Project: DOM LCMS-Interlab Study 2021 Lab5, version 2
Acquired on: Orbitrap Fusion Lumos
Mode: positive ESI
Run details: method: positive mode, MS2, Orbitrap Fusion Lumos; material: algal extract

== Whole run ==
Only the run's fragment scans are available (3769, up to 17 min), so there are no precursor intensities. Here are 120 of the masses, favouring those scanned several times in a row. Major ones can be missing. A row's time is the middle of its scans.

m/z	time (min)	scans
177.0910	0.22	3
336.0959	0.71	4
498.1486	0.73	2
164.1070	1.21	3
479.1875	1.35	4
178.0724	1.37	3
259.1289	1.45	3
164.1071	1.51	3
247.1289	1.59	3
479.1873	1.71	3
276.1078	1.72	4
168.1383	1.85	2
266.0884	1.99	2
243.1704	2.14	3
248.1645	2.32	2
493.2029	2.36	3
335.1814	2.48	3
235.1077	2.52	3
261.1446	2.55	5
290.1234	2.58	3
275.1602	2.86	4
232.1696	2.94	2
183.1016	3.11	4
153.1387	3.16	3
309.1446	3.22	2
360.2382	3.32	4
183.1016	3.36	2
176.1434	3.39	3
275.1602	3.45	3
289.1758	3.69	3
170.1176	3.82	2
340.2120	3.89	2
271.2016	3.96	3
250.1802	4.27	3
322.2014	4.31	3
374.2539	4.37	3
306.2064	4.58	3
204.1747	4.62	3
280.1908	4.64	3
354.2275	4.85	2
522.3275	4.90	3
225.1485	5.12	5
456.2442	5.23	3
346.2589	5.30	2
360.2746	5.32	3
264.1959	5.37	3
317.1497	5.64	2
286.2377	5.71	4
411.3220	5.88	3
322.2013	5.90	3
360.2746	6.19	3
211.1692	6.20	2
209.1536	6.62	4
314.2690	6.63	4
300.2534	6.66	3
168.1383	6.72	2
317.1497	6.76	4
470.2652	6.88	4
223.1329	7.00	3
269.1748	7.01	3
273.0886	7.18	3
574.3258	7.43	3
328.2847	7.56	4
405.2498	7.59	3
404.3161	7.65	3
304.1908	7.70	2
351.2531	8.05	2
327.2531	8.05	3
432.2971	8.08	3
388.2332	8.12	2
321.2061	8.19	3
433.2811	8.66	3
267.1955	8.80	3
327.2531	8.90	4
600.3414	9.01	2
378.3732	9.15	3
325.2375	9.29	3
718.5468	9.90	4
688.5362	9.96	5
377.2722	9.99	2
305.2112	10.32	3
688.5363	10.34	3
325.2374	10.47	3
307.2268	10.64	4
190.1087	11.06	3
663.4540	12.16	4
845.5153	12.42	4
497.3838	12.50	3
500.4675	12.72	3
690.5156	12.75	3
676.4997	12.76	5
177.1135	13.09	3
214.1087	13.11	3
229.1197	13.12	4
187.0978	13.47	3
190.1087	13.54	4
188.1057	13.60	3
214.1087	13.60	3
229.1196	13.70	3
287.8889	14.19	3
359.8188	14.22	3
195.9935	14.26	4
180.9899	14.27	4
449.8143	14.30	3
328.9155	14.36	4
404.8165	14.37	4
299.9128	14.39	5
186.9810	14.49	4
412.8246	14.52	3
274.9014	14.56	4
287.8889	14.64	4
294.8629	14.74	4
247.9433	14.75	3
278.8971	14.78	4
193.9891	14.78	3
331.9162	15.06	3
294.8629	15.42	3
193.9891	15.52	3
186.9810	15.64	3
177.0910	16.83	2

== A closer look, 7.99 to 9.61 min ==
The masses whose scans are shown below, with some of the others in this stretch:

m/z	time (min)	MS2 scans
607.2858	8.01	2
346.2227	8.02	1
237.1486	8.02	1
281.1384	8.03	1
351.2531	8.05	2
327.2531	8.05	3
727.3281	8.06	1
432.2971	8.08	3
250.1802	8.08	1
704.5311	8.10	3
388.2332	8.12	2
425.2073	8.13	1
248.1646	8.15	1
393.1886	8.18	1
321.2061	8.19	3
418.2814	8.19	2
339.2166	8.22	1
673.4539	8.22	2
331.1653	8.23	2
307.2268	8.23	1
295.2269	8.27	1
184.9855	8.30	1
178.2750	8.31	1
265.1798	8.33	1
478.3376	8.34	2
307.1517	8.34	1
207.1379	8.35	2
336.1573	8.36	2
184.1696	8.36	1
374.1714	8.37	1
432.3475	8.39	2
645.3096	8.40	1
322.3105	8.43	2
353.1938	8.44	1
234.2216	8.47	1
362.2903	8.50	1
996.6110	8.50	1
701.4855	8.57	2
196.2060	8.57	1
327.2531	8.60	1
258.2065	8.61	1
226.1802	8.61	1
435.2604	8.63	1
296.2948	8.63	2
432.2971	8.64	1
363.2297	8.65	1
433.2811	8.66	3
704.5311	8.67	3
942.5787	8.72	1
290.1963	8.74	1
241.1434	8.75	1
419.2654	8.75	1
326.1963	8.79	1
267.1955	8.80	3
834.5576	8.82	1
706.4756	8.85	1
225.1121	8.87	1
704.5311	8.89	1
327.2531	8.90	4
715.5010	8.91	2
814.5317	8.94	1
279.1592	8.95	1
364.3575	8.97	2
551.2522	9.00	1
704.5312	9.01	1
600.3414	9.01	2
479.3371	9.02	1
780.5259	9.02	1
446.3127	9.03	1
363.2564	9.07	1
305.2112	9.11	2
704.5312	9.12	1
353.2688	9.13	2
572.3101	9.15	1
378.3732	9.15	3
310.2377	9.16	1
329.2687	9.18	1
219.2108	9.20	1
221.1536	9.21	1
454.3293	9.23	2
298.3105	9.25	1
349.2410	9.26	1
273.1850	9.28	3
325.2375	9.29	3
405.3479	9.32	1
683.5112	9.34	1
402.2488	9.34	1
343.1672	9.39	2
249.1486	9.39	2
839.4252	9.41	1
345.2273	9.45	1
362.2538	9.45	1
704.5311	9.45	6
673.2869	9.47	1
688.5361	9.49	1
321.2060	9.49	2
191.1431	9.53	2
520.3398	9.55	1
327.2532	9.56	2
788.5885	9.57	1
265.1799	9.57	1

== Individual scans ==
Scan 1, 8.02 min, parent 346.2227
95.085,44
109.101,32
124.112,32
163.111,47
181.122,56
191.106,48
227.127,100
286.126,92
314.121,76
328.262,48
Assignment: Small ions: 124.112 C8H14N+, 109.101 C8H13+, 95.085 C7H11+.

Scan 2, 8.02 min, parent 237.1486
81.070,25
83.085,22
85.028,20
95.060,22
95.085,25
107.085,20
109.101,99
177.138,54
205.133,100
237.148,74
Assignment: Composition C14H21O3+; not identified further.
Assigned peaks: 237.148 precursor; 109.101 C8H13+; 107.085 C8H11+; 95.085 C7H11+; 85.028 C4H5O2+; 83.085 C6H11+; 81.070 C6H9+

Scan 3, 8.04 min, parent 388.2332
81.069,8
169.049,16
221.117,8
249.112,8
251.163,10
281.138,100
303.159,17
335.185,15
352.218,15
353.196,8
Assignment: Likely formula C19H30O7 ([M+NH4]+, ion C19H34NO7+).

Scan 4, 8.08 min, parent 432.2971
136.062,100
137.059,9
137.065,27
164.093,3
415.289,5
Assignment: Likely formula C23H37N5O3 ([M+H]+, ion C23H38N5O3+).
Chance of each structure for C23H37N5O3 [M+H]+: O=C(O)CCCCCCCCCCCCCCCCC(=O)Nc1ncnc2nc[nH]c12 (in silico), p=0.15; 10-(6-aminopurin-9-yl)-8-oxooctadecanoic acid, CCCCCCCCC(CC(=O)CCCCCCC(=O)O)n1cnc2c(N)ncnc21, p=0.06; something else, p=0.79
Assigned peaks: 137.059 C8H9O2+; 136.062 C5H6N5+

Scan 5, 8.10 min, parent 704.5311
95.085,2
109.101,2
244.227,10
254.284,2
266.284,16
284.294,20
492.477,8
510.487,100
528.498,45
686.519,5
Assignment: [M+H]+ of C38H73NO10; a weak lead is Alpha-Galactouronosylceramide II, CCCCCCCCCCCCCCCC(O)C(COC1OC(C(=O)O)C(O)C(O)C1O)NC(=O)C(O)CCCCCCCCCCCC or something close to it. Class: Sphingolipids.
Assigned peaks: 686.519 C38H72NO9+ (loss of H2O); 528.498 C32H66NO4+; 510.487 C32H64NO3+; 492.477 C32H62NO2+; 284.294 C18H38NO+; 266.284 C18H36N+; 244.227 C14H30NO2+

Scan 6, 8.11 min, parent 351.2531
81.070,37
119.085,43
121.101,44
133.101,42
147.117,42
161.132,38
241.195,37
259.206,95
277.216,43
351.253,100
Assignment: A weak lead: MG 18:4, C21H34O4, [M+H]+.
Assigned peaks: 351.253 precursor; 277.216 C18H29O2+ (loss of C3H6O2); 259.206 C18H27O+ (loss of C3H8O3); 241.195 C18H25+; 161.132 C12H17+; 147.117 C11H15+; 133.101 C10H13+; 121.101 C9H13+; 119.085 C9H11+; 81.070 C6H9+

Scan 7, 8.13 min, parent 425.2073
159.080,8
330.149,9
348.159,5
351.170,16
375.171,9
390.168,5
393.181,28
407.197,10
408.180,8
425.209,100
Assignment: Neutral losses: NH3 to 408.180, CH4O to 393.181, H2O + NH3 to 390.168.

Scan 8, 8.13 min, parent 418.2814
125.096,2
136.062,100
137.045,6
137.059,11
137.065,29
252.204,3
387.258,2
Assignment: Likely formula C22H35N5O3 ([M+H]+, ion C22H36N5O3+).
Assigned peaks: 137.059 C8H9O2+; 137.045 C5H5N4O+; 136.062 C5H6N5+

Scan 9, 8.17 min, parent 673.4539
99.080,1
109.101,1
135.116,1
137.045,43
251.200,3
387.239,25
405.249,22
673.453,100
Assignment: Candidate ion formulas, none certain: C37H61N4O7+ 0.35. Small ions: 137.045 C5H5N4O+.

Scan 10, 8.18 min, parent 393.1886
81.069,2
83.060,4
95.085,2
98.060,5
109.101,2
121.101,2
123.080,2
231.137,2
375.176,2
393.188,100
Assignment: Elutes with scan 3, and together they fit one molecule, C19H30O7, as [M+NH4]+ there and [M+Na]+ here. Going by this scan only: Candidate ion formulas, none certain: C17H25N6O5+ 0.27. Small ions: 123.080 C8H11O+, 121.101 C9H13+, 109.101 C8H13+, 98.060 C5H8NO+, 95.085 C7H11+, 83.060 C4H7N2+, 81.069 C6H9+.

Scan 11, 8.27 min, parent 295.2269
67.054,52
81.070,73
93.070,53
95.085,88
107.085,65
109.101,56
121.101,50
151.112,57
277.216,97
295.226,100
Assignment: Likely formula C18H30O3 ([M+H]+, ion C18H31O3+). Class: Fatty Acyls.
Assigned peaks: 295.226 precursor; 277.216 C18H29O2+ (loss of H2O); 151.112 C10H15O+; 121.101 C9H13+; 109.101 C8H13+; 107.085 C8H11+; 95.085 C7H11+; 93.070 C7H9+; 81.070 C6H9+; 67.054 C5H7+

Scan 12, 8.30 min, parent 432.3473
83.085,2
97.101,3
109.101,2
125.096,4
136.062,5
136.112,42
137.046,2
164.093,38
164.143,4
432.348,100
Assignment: Tentative composition C27H46NO3+. This spectrum alone may not be enough to confirm it.

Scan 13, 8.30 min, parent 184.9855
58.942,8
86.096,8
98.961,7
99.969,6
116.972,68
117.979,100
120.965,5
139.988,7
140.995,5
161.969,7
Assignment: Reads as inorganic or metal-containing ion.

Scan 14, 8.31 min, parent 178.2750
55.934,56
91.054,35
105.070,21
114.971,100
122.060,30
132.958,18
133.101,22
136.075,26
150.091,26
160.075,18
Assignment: Unknown.

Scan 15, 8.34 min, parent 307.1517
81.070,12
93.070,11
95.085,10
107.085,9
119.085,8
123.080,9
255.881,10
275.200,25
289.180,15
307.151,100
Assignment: Composition C15H24NaO5+; not identified further. Another ion of the same compound would help confirm this.
Assigned peaks: 307.151 precursor; 123.080 C8H11O+; 119.085 C9H11+; 107.085 C8H11+; 95.085 C7H11+; 93.070 C7H9+; 81.070 C6H9+

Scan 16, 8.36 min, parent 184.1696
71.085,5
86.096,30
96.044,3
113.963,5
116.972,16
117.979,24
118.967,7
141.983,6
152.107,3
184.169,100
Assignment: Likely formula C11H21NO ([M+H]+, ion C11H22NO+).

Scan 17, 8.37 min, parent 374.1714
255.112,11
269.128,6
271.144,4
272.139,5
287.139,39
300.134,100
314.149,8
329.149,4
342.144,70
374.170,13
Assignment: Likely formula C19H23N3O5 ([M+H]+, ion C19H24N3O5+).
Assigned peaks: 374.170 precursor; 342.144 C18H20N3O4+ (loss of CH4O); 314.149 C17H20N3O3+ (loss of C2H4O2); 300.134 C16H18N3O3+ (loss of C3H6O2); 287.139 C16H19N2O3+ (loss of C3H5NO2); 272.139 C15H18N3O2+; 271.144 C16H19N2O2+; 269.128 C16H17N2O2+; 255.112 C15H15N2O2+

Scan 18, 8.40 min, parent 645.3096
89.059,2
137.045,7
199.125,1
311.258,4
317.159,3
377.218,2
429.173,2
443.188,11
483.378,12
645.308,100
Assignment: Small ions: 137.045 C5H5N4O+, 89.059 C4H9O2+.

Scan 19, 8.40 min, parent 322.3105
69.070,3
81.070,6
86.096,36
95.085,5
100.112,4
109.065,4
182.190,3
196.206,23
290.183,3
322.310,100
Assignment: Tentative composition C21H40NO+.
Assigned peaks: 322.310 precursor; 196.206 C13H26N+; 182.190 C12H24N+; 109.065 C7H9O+; 100.112 C6H14N+; 95.085 C7H11+; 86.096 C5H12N+; 81.070 C6H9+; 69.070 C5H9+

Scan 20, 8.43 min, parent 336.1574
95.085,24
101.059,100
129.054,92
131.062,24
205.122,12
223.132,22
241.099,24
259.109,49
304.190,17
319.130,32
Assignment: Likely formula C15H23ClO5 ([M+NH4]+, ion C15H27ClNO5+).
Assigned peaks: 319.130 C15H24ClO5+ (loss of NH3); 259.109 C13H20ClO3+ (loss of C2H7NO2); 241.099 C13H18ClO2+; 223.132 C13H19O3+; 205.122 C13H17O2+; 131.062 C7H12Cl+; 129.054 C6H9O3+; 101.059 C5H9O2+; 95.085 C7H11+

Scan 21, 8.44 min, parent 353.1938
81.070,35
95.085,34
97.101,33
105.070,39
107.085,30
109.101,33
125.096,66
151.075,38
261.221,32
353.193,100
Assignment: Candidate ion formulas, none certain: C17H30NaO6+ 0.30. Small ions: 151.075 C9H11O2+, 125.096 C8H13O+, 109.101 C8H13+, 107.085 C8H11+, 105.070 C8H9+, 97.101 C7H13+, 95.085 C7H11+, 81.070 C6H9+.

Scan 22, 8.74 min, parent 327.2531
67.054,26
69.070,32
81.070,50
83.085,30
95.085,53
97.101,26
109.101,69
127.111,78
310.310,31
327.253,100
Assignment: A weak lead: MG 16:1;O, C19H36O5, [M+H-H2O]+.
Assigned peaks: 327.253 precursor; 127.111 C8H15O+; 109.101 C8H13+; 97.101 C7H13+; 95.085 C7H11+; 83.085 C6H11+; 81.070 C6H9+; 69.070 C5H9+; 67.054 C5H7+

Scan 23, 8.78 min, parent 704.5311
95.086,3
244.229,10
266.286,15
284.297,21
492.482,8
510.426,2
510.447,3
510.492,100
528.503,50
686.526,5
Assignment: Tentative composition C38H74NO10+. This spectrum alone may not be enough to confirm it.

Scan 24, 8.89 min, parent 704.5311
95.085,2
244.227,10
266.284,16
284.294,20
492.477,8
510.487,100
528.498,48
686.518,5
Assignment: [M+H]+ of C38H73NO10; a weak lead is Alpha-Galactouronosylceramide II, CCCCCCCCCCCCCCCC(O)C(COC1OC(C(=O)O)C(O)C(O)C1O)NC(=O)C(O)CCCCCCCCCCCC or something close to it. Class: Sphingolipids.
Assigned peaks: 686.518 C38H72NO9+ (loss of H2O); 528.498 C32H66NO4+; 510.487 C32H64NO3+; 492.477 C32H62NO2+; 284.294 C18H38NO+; 266.284 C18H36N+; 244.227 C14H30NO2+

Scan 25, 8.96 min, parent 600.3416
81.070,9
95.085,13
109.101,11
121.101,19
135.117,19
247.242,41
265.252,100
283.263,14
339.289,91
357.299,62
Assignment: A weak lead: SQMG 18:1, C27H50O11S, [M+NH4]+.
Assigned peaks: 357.299 C21H41O4+; 339.289 C21H39O3+; 283.263 C18H35O2+; 265.252 C18H33O+; 247.242 C18H31+; 135.117 C10H15+; 121.101 C9H13+; 109.101 C8H13+; 95.085 C7H11+; 81.070 C6H9+

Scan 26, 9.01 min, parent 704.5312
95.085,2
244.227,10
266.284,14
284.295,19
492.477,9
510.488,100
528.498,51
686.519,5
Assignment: [M+H]+ of C38H73NO10; a weak lead is Alpha-Galactouronosylceramide II, CCCCCCCCCCCCCCCC(O)C(COC1OC(C(=O)O)C(O)C(O)C1O)NC(=O)C(O)CCCCCCCCCCCC or something close to it. Class: Sphingolipids.
Assigned peaks: 686.519 C38H72NO9+ (loss of H2O); 528.498 C32H66NO4+; 510.488 C32H64NO3+; 492.477 C32H62NO2+; 284.295 C18H38NO+; 266.284 C18H36N+; 244.227 C14H30NO2+

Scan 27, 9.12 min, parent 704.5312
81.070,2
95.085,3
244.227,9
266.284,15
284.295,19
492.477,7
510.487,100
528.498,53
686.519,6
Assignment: [M+H]+ of C38H73NO10; a weak lead is Alpha-Galactouronosylceramide II, CCCCCCCCCCCCCCCC(O)C(COC1OC(C(=O)O)C(O)C(O)C1O)NC(=O)C(O)CCCCCCCCCCCC or something close to it. Class: Sphingolipids.
Assigned peaks: 686.519 C38H72NO9+ (loss of H2O); 528.498 C32H66NO4+; 510.487 C32H64NO3+; 492.477 C32H62NO2+; 284.295 C18H38NO+; 266.284 C18H36N+; 244.227 C14H30NO2+

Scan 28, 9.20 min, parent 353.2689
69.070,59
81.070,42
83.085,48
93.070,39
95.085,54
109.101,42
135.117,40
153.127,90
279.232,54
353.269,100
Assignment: A weak lead: MG 18:2;O, C21H38O5, [M+H-H2O]+.
Assigned peaks: 353.269 precursor; 279.232 C18H31O2+ (loss of C3H6O2); 153.127 C10H17O+; 135.117 C10H15+; 109.101 C8H13+; 95.085 C7H11+; 93.070 C7H9+; 83.085 C6H11+; 81.070 C6H9+; 69.070 C5H9+

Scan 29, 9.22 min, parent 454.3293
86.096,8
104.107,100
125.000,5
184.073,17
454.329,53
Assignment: Probably LPC O-14:0, C22H48NO6P, as [M+H]+.
Assigned peaks: 454.329 precursor; 184.073 C5H15NO4P+; 125.000 C2H6O4P+; 104.107 C5H14NO+; 86.096 C5H12N+

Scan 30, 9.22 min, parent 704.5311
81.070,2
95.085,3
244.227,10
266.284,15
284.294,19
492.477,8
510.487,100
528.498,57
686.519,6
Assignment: [M+H]+ of C38H73NO10; a weak lead is Alpha-Galactouronosylceramide II, CCCCCCCCCCCCCCCC(O)C(COC1OC(C(=O)O)C(O)C(O)C1O)NC(=O)C(O)CCCCCCCCCCCC or something close to it. Class: Sphingolipids.
Assigned peaks: 686.519 C38H72NO9+ (loss of H2O); 528.498 C32H66NO4+; 510.487 C32H64NO3+; 492.477 C32H62NO2+; 284.294 C18H38NO+; 266.284 C18H36N+; 244.227 C14H30NO2+

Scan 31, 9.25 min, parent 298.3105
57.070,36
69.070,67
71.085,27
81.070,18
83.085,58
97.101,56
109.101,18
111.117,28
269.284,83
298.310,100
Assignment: Composition C19H40NO+; not identified further.
Assigned peaks: 298.310 precursor; 269.284 C18H37O+ (loss of CH3N); 111.117 C8H15+; 109.101 C8H13+; 97.101 C7H13+; 83.085 C6H11+; 81.070 C6H9+; 71.085 C5H11+; 69.070 C5H9+; 57.070 C4H9+

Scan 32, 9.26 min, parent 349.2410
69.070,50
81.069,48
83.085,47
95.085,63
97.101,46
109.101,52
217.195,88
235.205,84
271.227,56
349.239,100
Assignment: Ion C18H37O4S+; neutral C18H36O4S, RDBE 1; structure open.
Assigned peaks: 349.239 precursor; 271.227 C16H31O3+ (loss of C2H6OS); 235.205 C16H27O+; 217.195 C16H25+; 109.101 C8H13+; 97.101 C7H13+; 95.085 C7H11+; 83.085 C6H11+; 81.069 C6H9+; 69.070 C5H9+

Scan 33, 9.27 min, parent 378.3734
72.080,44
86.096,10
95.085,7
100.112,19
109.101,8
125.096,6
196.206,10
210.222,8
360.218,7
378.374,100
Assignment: Tentative composition C25H48NO+. A better scan would help confirm this.
Assigned peaks: 378.374 precursor; 210.222 C14H28N+; 196.206 C13H26N+; 125.096 C8H13O+; 109.101 C8H13+; 100.112 C6H14N+; 95.085 C7H11+; 86.096 C5H12N+; 72.080 C4H10N+

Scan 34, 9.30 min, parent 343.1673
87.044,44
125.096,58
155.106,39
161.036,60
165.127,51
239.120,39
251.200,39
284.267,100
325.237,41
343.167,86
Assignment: Small ions: 165.127 C11H17O+, 155.106 C9H15O2+, 125.096 C8H13O+, 87.044 C4H7O2+.

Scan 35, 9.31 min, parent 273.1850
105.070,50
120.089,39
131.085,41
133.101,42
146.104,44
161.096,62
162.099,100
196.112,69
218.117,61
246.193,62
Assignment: Composition C18H25O2+; not identified further. A better scan would help confirm this. Some main peaks are unassigned, so the spectrum may be mixed.

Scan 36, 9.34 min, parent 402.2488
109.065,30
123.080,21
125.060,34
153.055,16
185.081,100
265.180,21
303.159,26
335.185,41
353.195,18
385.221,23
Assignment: Likely formula C20H32O7 ([M+NH4]+, ion C20H36NO7+).
Assigned peaks: 385.221 C20H33O7+ (loss of NH3); 353.195 C19H29O6+; 335.185 C19H27O5+; 303.159 C18H23O4+; 265.180 C16H25O3+; 185.081 C9H13O4+; 153.055 C8H9O3+; 125.060 C7H9O2+; 123.080 C8H11O+; 109.065 C7H9O+

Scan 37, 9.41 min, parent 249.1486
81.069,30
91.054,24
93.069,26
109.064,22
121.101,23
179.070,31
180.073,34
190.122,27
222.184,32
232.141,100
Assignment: Likely formula C15H20O3 ([M+H]+, ion C15H21O3+). Some main peaks are unassigned, so the spectrum may be mixed.

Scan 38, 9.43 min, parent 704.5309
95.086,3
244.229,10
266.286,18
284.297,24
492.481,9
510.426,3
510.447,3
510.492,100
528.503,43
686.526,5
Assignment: Tentative composition C38H74NO10+. A better scan would help confirm this.

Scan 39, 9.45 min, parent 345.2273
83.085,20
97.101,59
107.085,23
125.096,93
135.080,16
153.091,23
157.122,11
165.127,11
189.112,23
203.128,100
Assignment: Likely formula C18H32O6 ([M+H]+, ion C18H33O6+).
Assigned peaks: 203.128 C10H19O4+; 189.112 C9H17O4+; 165.127 C11H17O+; 157.122 C9H17O2+; 153.091 C9H13O2+; 135.080 C9H11O+; 125.096 C8H13O+; 107.085 C8H11+; 97.101 C7H13+; 83.085 C6H11+

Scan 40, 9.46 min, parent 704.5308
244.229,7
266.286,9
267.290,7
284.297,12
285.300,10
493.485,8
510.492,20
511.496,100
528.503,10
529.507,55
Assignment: [M+H]+ of C38H73NO10; a weak lead is Alpha-Galactouronosylceramide II, CCCCCCCCCCCCCCCC(O)C(COC1OC(C(=O)O)C(O)C(O)C1O)NC(=O)C(O)CCCCCCCCCCCC or something close to it. Class: Sphingolipids.
Chance of each structure for C38H73NO10 [M+H]+: Alpha-Galactouronosylceramide II, CCCCCCCCCCCCCCCC(O)C(COC1OC(C(=O)O)C(O)C(O)C1O)NC(=O)C(O)CCCCCCCCCCCC, p=0.49; something else, p=0.51

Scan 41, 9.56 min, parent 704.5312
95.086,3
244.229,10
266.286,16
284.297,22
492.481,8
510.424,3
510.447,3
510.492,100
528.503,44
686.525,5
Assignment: Tentative composition C38H74NO10+. A better scan would help confirm this.

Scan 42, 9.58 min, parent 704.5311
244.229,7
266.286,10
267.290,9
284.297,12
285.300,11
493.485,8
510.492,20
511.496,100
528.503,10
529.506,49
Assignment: [M+H]+ of C38H73NO10; a weak lead is Alpha-Galactouronosylceramide II, CCCCCCCCCCCCCCCC(O)C(COC1OC(C(=O)O)C(O)C(O)C1O)NC(=O)C(O)CCCCCCCCCCCC or something close to it. Class: Sphingolipids.
Chance of each structure for C38H73NO10 [M+H]+: Alpha-Galactouronosylceramide II, CCCCCCCCCCCCCCCC(O)C(COC1OC(C(=O)O)C(O)C(O)C1O)NC(=O)C(O)CCCCCCCCCCCC, p=0.49; something else, p=0.51

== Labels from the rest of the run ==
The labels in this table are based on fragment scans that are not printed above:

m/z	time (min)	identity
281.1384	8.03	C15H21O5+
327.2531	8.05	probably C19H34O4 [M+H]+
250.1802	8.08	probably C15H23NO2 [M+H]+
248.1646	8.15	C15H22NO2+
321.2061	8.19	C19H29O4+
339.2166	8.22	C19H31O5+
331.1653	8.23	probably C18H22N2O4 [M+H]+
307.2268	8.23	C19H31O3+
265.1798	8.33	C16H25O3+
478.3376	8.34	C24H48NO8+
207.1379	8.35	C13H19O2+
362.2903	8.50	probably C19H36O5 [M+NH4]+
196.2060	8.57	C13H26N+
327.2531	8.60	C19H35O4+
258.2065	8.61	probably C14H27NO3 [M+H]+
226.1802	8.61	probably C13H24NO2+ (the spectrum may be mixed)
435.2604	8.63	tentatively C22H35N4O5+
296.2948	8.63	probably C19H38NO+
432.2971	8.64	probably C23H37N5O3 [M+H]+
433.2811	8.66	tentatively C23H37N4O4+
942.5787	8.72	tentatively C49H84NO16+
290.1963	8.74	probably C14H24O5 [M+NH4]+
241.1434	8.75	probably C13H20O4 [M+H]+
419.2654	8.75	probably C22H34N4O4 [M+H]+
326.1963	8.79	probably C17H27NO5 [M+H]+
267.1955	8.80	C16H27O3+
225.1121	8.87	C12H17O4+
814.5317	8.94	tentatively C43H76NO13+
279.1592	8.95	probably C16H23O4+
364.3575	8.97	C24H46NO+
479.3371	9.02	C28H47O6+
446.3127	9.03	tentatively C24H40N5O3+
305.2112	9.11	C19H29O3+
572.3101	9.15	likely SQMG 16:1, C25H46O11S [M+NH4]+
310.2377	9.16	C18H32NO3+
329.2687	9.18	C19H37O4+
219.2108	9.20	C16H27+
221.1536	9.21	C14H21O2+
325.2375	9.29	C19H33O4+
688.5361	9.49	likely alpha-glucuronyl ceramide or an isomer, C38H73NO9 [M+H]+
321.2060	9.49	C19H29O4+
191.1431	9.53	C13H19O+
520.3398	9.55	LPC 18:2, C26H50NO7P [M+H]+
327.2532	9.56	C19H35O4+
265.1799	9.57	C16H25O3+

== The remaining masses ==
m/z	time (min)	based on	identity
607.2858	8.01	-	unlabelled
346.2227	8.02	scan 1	unlabelled
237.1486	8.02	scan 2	C14H21O3+
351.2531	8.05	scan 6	tentatively MG 18:4, C21H34O4 [M+H]+
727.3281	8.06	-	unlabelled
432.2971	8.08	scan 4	probably C23H37N5O3 [M+H]+
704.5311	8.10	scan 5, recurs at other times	tentatively Alpha-Galactouronosylceramide II or an isomer, C38H73NO10 [M+H]+ (perhaps background, or a peak's tail)
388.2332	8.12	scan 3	probably C19H30O7 [M+NH4]+
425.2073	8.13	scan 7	unlabelled
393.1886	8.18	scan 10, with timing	probably [M+Na]+ of the molecule that gives 388.2332 (C19H30O7)
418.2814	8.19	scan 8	probably C22H35N5O3 [M+H]+
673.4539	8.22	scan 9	unlabelled
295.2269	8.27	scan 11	probably C18H30O3 [M+H]+
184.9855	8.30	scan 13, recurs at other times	probably an inorganic or metal-containing ion (perhaps background, or a peak's tail)
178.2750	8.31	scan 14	unlabelled
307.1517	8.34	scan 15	probably C15H24NaO5+
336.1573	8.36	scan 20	probably C15H23ClO5 [M+NH4]+
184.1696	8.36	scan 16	probably C11H21NO [M+H]+
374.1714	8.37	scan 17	probably C19H23N3O5 [M+H]+
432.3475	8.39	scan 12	tentatively C27H46NO3+
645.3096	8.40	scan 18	unlabelled
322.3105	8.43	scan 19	tentatively C21H40NO+
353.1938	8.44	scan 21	unlabelled
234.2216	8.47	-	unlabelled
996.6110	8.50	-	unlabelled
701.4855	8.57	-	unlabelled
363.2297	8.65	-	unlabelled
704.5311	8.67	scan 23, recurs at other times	tentatively C38H74NO10+ (perhaps background, or a peak's tail)
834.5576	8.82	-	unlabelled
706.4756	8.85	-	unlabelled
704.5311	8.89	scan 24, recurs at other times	tentatively Alpha-Galactouronosylceramide II or an isomer, C38H73NO10 [M+H]+ (perhaps background, or a peak's tail)
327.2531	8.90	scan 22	tentatively MG 16:1;O, C19H36O5 [M+H-H2O]+
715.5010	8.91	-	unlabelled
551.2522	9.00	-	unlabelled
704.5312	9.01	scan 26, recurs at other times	tentatively Alpha-Galactouronosylceramide II or an isomer, C38H73NO10 [M+H]+ (perhaps background, or a peak's tail)
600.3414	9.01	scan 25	tentatively SQMG 18:1, C27H50O11S [M+NH4]+
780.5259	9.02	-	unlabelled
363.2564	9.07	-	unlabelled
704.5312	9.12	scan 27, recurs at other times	tentatively Alpha-Galactouronosylceramide II or an isomer, C38H73NO10 [M+H]+ (perhaps background, or a peak's tail)
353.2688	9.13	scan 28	tentatively MG 18:2;O, C21H38O5 [M+H-H2O]+
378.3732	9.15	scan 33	tentatively C25H48NO+
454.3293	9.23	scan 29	likely LPC O-14:0, C22H48NO6P [M+H]+
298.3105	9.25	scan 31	C19H40NO+
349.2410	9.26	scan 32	C18H37O4S+
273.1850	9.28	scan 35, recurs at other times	probably C18H25O2+ (the spectrum may be mixed) (perhaps background, or a peak's tail)
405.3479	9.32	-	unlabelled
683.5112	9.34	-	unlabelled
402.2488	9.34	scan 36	probably C20H32O7 [M+NH4]+
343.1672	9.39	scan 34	unlabelled
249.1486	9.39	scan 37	probably C15H20O3 [M+H]+ (the spectrum may be mixed)
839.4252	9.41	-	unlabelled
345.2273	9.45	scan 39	probably C18H32O6 [M+H]+
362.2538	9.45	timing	probably [M+NH4]+ of the molecule that gives 345.2273 (C18H32O6)
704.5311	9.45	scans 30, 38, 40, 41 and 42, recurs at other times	tentatively Alpha-Galactouronosylceramide II or an isomer, C38H73NO10 [M+H]+ (perhaps background, or a peak's tail)
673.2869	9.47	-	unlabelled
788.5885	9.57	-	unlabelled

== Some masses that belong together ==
- At 8.12 min, 2 masses probably come from one molecule, C19H30O7: 388.2332 [M+NH4]+ and 393.1886 [M+Na]+.
- At 9.45 min, 2 masses probably come from one molecule, C18H32O6: 345.2273 [M+H]+ and 362.2538 [M+NH4]+.